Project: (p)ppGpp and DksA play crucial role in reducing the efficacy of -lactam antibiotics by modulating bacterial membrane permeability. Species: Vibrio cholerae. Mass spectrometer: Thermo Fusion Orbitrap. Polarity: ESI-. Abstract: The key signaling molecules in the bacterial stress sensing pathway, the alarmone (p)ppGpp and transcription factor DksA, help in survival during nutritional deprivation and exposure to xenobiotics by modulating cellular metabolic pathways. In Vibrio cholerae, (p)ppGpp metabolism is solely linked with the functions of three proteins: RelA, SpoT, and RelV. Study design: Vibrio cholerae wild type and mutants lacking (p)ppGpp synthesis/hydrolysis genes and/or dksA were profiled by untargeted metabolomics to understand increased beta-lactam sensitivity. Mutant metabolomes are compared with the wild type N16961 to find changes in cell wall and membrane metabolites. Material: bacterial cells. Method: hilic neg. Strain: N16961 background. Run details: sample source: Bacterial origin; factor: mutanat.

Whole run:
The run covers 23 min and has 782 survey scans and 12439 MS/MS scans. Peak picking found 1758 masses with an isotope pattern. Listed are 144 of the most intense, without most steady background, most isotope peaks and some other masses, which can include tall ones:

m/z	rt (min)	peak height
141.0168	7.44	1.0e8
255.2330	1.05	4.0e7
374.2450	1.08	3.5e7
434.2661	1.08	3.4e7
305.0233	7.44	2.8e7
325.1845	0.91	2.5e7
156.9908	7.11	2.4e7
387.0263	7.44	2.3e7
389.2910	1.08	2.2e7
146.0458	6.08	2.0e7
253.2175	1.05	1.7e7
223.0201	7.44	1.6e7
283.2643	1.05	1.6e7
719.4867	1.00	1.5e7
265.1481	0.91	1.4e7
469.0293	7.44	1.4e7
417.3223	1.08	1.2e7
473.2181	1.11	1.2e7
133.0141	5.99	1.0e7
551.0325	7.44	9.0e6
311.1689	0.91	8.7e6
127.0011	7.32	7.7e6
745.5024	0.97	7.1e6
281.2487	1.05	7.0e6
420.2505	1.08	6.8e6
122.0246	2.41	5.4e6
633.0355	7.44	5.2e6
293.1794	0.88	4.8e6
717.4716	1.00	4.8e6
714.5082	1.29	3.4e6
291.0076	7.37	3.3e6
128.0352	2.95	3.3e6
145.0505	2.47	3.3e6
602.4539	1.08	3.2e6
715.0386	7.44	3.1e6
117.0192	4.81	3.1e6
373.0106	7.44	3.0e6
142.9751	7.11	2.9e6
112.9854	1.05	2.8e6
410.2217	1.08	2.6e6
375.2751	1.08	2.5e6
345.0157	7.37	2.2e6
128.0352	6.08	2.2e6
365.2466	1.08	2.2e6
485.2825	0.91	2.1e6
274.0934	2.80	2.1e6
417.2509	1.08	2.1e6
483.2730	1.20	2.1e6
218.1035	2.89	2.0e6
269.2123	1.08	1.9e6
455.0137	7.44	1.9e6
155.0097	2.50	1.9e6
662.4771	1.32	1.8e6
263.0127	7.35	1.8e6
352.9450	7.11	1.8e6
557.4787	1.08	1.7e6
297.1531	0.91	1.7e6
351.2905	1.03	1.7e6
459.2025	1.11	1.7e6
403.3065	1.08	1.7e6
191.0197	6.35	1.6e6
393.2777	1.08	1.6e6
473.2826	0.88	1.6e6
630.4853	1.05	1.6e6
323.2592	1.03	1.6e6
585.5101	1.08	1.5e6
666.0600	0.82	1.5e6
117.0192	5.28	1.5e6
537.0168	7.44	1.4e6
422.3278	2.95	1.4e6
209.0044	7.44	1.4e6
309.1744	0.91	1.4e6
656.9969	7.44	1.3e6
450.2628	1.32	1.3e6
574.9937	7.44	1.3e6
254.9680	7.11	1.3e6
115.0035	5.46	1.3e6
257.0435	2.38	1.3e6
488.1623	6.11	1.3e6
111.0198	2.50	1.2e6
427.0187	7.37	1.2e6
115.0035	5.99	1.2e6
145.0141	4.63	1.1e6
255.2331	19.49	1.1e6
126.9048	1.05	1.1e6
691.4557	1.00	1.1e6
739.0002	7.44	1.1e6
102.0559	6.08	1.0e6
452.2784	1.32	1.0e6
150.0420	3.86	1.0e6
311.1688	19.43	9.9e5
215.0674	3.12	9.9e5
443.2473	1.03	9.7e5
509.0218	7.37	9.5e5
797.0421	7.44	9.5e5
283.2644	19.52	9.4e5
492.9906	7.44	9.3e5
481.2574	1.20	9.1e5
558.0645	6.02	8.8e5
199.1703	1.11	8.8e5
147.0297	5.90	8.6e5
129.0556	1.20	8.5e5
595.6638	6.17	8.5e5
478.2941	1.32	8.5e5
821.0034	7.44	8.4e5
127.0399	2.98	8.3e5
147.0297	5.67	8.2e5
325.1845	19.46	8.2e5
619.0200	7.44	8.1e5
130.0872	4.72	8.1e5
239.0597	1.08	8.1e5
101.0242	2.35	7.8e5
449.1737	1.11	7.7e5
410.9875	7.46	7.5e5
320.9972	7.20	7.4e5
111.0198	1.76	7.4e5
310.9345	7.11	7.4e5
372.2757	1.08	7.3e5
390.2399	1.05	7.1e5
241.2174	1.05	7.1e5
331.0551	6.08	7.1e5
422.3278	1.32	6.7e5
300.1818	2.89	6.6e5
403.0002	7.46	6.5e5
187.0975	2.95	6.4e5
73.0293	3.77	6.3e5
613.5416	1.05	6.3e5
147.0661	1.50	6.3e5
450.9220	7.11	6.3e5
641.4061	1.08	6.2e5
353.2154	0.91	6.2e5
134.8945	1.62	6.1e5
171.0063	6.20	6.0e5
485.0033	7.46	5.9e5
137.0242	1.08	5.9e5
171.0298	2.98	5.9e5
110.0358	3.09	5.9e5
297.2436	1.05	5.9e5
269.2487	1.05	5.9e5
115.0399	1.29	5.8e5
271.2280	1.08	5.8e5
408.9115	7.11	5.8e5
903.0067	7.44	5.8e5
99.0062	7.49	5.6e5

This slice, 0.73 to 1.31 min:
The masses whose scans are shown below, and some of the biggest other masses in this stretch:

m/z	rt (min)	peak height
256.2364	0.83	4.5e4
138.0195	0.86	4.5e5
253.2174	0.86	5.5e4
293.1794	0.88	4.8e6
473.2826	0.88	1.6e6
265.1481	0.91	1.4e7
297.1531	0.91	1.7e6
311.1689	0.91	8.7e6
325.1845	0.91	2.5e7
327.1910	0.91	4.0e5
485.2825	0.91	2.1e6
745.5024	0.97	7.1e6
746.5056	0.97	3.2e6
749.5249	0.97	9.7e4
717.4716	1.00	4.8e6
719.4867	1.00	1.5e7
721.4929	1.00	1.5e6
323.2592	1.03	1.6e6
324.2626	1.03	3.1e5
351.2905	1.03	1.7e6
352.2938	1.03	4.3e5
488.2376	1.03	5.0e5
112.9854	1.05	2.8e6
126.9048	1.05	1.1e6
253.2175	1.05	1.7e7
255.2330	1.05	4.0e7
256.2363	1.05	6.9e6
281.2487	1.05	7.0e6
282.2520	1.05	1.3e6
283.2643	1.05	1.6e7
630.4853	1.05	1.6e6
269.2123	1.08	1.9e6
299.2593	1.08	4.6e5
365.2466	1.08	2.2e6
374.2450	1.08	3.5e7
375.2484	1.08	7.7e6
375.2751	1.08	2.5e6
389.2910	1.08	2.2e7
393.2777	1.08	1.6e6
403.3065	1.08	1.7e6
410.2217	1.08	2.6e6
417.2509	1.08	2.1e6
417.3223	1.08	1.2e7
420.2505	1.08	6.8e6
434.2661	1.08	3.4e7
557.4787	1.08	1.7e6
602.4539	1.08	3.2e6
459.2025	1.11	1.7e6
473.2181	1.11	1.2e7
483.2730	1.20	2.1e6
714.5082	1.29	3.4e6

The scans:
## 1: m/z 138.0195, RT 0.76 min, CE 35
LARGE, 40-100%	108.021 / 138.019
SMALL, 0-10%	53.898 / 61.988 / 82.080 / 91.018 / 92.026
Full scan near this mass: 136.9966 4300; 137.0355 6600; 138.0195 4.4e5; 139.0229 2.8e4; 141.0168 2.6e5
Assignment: Composition C6H4NO3-; not identified further.

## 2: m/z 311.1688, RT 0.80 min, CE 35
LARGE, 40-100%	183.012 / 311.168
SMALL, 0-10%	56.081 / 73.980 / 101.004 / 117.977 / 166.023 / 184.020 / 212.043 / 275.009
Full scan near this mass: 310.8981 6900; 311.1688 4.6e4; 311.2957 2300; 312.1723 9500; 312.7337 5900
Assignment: Ion formula probably C17H27O3S-. Confidence 0.55.
Candidates for C17H28O3S [M-H]-, with the chance of each:
  4-undecan-3-ylbenzenesulfonic acid, CCCCCCCCC(CC)c1ccc(S(=O)(=O)O)cc1 (0.22)
  4-undecylbenzenesulfonic acid, CCCCCCCCCCCc1ccc(S(=O)(=O)O)cc1 (0.09)
  C11-LAS, CCCCCCC(CCCC)c1ccc(S(=O)(=O)O)cc1 (0.05)
  4-undecan-2-ylbenzenesulfonic acid, CCCCCCCCCC(C)c1ccc(S(=O)(=O)O)cc1 (0.04)
  none of these (0.60)
Annotated peaks:
  311.168 C17H27O3S- (precursor)
  184.020 C8H8O3S-•
  183.012 C8H7O3S-

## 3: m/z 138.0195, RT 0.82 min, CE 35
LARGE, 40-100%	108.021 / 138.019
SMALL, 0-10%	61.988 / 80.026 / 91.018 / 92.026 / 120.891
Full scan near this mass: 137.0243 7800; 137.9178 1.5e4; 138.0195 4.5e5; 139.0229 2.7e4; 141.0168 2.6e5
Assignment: Composition C6H4NO3-; not identified further.

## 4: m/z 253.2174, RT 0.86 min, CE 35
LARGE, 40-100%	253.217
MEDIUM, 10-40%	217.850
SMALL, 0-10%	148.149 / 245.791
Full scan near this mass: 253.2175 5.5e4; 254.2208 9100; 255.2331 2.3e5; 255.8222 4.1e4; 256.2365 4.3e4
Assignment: Ion formula probably C16H29O2-.

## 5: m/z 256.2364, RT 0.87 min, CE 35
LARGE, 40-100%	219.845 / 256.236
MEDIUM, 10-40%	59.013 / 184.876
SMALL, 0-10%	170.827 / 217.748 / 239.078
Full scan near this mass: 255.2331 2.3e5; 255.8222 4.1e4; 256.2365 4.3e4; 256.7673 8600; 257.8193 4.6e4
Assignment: Composition C16H31O2-; not identified further. The selected precursor is its M+1 isotope peak. The spectrum may be mixed.

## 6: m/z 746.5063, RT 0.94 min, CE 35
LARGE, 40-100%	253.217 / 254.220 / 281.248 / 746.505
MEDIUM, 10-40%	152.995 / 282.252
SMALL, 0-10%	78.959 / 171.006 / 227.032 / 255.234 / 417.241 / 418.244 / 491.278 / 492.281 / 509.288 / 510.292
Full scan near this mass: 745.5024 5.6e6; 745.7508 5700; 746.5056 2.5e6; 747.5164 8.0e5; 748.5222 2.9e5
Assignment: Ion formula probably C40H74O10P-.

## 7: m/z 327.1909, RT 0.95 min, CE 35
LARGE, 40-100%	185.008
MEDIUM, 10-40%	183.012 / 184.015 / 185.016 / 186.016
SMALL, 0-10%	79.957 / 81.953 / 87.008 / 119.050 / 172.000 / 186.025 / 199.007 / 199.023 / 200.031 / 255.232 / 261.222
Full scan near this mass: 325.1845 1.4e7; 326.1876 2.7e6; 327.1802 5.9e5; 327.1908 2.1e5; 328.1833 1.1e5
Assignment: Ion formula probably C18H29O3S-. The selected precursor is its M+2 isotope peak. The spectrum may be mixed.

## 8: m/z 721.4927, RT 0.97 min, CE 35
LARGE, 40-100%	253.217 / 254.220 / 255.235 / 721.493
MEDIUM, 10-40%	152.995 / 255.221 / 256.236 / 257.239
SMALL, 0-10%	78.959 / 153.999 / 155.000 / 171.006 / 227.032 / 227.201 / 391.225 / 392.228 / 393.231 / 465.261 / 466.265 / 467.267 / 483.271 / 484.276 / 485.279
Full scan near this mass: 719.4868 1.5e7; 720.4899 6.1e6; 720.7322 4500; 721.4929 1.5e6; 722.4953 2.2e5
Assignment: Composition C38H72O10P-; not identified further. The selected precursor is its M+2 isotope peak.

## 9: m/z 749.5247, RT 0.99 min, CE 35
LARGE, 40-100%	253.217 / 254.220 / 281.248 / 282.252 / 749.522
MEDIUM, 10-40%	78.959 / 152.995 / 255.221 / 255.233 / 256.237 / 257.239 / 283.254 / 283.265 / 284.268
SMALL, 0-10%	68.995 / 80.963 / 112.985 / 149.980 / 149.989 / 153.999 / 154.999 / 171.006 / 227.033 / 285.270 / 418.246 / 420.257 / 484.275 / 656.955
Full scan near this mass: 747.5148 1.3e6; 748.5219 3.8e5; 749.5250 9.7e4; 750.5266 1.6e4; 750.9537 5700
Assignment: Composition C40H76O10P-; not identified further. The selected precursor is its M+2 isotope peak.

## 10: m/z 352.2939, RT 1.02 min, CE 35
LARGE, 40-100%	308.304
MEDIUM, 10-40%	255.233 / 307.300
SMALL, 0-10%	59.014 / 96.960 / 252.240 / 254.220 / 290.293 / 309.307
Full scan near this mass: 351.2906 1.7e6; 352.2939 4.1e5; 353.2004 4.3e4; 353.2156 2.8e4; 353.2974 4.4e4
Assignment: Composition C22H39O3-; not identified further. The selected precursor is its M+1 isotope peak.

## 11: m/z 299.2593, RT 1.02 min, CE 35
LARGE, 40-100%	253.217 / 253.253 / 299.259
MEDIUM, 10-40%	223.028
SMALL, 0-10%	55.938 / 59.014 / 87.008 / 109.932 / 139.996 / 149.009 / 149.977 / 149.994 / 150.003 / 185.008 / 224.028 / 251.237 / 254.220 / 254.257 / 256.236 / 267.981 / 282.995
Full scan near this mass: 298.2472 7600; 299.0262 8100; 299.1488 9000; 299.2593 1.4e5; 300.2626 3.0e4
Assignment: Ion formula probably C18H35O3-. This ion alone may not settle the call. Confidence 0.69.
Annotated peaks:
  299.259 C18H35O3- (precursor)
  253.253 C17H33O- (loss of CH2O2)
  253.217 C16H29O2- (loss of C2H6O)
  59.014 C2H3O2-

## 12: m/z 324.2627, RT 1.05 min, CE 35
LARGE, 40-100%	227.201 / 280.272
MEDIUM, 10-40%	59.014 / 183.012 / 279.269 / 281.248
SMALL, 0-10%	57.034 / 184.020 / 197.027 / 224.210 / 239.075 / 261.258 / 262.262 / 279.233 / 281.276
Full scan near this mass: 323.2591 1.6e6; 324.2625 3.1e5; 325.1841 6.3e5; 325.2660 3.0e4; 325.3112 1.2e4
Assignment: Ion C20H35O3-, likely [M-H]- of C20H36O3; structure open. The selected precursor is its M+1 isotope peak. Confidence 0.91.

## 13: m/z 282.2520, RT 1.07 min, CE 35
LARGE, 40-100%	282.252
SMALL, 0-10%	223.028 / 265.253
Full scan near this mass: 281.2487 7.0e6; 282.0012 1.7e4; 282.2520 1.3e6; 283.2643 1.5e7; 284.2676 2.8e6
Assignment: Ion formula probably C18H33O2-. The selected precursor is its M+1 isotope peak.

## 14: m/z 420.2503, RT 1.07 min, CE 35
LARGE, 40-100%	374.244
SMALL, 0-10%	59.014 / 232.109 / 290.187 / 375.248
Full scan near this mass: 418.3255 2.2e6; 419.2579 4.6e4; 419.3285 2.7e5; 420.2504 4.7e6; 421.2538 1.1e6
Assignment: Ion formula probably C22H34N3O5-. Confidence 0.82. Likely class: Benzene and substituted derivatives.
Annotated peaks:
  374.244 C21H32N3O3- (loss of CH2O2)

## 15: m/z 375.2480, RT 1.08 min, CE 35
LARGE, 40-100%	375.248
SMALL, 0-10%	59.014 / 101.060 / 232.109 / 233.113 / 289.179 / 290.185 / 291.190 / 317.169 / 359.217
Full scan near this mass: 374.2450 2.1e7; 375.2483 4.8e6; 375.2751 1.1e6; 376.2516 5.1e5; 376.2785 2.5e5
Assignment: Ion formula probably C21H32N3O3-. The selected precursor is its M+1 isotope peak.

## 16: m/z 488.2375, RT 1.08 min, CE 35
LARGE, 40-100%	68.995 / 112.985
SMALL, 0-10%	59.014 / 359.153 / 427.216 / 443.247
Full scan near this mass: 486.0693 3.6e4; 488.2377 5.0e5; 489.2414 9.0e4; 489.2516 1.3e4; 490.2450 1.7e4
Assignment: [M+CF3COO]- of C21H33N3O3; best candidate, uncertain: CC(C)(C)C(=O)Nc1cc(NC(=O)C(C)(C)C)cc(NC(=O)C(C)(C)C)c1. Confidence 0.59. Likely class: Benzene and substituted derivatives. This ion alone may not settle the call.
Annotated peaks:
  112.985 C2F3O2-
  68.995 CF3-

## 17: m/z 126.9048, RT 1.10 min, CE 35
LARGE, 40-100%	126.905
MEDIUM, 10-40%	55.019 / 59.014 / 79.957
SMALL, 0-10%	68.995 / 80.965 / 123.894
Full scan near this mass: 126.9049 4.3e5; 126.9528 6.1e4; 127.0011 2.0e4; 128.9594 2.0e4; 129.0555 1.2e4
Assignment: No annotation.

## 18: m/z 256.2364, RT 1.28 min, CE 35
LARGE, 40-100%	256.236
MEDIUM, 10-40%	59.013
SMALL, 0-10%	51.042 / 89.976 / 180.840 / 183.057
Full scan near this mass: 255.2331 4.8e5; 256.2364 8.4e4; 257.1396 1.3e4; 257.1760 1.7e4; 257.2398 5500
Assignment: Composition C16H31O2-; not identified further. The selected precursor is its M+1 isotope peak.

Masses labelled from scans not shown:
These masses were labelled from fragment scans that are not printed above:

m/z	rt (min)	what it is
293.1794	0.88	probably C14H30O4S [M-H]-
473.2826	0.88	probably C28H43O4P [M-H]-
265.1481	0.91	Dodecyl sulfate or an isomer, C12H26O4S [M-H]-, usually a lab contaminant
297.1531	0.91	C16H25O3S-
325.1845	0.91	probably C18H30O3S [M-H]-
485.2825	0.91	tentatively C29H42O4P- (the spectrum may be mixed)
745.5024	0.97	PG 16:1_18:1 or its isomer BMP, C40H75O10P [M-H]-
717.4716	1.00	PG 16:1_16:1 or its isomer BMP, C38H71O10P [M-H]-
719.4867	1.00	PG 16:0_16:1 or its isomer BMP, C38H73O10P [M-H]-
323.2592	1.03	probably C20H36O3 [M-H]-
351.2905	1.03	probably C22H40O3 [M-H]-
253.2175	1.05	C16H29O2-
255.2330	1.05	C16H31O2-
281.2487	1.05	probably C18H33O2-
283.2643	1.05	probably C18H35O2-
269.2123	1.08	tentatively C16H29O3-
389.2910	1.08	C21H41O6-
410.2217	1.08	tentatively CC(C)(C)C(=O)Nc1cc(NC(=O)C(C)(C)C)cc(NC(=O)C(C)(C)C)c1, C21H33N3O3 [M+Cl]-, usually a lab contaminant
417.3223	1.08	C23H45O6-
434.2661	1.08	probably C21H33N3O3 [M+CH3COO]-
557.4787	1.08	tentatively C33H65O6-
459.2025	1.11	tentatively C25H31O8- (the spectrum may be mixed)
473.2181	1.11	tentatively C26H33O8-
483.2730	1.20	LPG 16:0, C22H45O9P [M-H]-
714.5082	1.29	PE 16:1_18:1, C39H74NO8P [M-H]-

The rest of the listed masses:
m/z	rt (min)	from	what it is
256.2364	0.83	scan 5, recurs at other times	perhaps an isotope peak of C16H31O2- (perhaps background, or a peak's tail)
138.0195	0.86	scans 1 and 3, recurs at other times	probably C6H4NO3- (perhaps background, or a peak's tail)
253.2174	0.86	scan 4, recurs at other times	tentatively C16H29O2- (perhaps background, or a peak's tail)
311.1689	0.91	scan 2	tentatively C17H27O3S-
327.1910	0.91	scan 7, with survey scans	probably an isotope peak of 325.1845
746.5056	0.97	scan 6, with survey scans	probably an isotope peak of 745.5024
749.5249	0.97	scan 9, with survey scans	probably an isotope peak of 745.5024
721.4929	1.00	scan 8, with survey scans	probably an isotope peak of 719.4867
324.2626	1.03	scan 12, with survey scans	probably an isotope peak of 323.2592
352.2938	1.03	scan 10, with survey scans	probably an isotope peak of 351.2905
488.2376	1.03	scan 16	tentatively CC(C)(C)C(=O)Nc1cc(NC(=O)C(C)(C)C)cc(NC(=O)C(C)(C)C)c1, C21H33N3O3 [M+CF3COO]-, usually a lab contaminant
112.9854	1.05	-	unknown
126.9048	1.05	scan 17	unknown
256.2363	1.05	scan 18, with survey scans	probably an isotope peak of 255.2330
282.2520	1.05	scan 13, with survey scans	probably an isotope peak of 281.2487
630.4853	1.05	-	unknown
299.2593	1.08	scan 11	tentatively C18H35O3-
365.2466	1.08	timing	probably [M+Cl]- of the molecule that gives 389.2910 (C19H38O4)
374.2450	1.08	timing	probably [M-H]- of the molecule that gives 410.2217 (C21H33N3O3), usually a lab contaminant
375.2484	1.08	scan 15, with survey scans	probably an isotope peak of 374.2450
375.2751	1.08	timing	probably [M+HCOO]- of the molecule that gives 389.2910 (C19H38O4)
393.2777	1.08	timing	probably [M+Cl]- of the molecule that gives 417.3223 (C21H42O4)
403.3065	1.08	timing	probably [M+HCOO]- of the molecule that gives 417.3223 (C21H42O4)
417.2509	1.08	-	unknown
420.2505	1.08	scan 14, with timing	probably [M+HCOO]- of the molecule that gives 410.2217 (C21H33N3O3), usually a lab contaminant
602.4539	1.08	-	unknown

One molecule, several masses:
- At 1.08 min, 3 masses probably come from one molecule, tentatively CC(C)(C)C(=O)Nc1cc(NC(=O)C(C)(C)C)cc(NC(=O)C(C)(C)C)c1 (C21H33N3O3), usually a lab contaminant: 410.2217 [M+Cl]-, 374.2450 [M-H]- and 420.2505 [M+HCOO]-.
- At 1.08 min, 3 masses probably come from one molecule, C19H38O4: 389.2910 [M+CH3COO]-, 375.2751 [M+HCOO]- and 365.2466 [M+Cl]-.
- At 1.08 min, 3 masses probably come from one molecule, C21H42O4: 417.3223 [M+CH3COO]-, 403.3065 [M+HCOO]- and 393.2777 [M+Cl]-.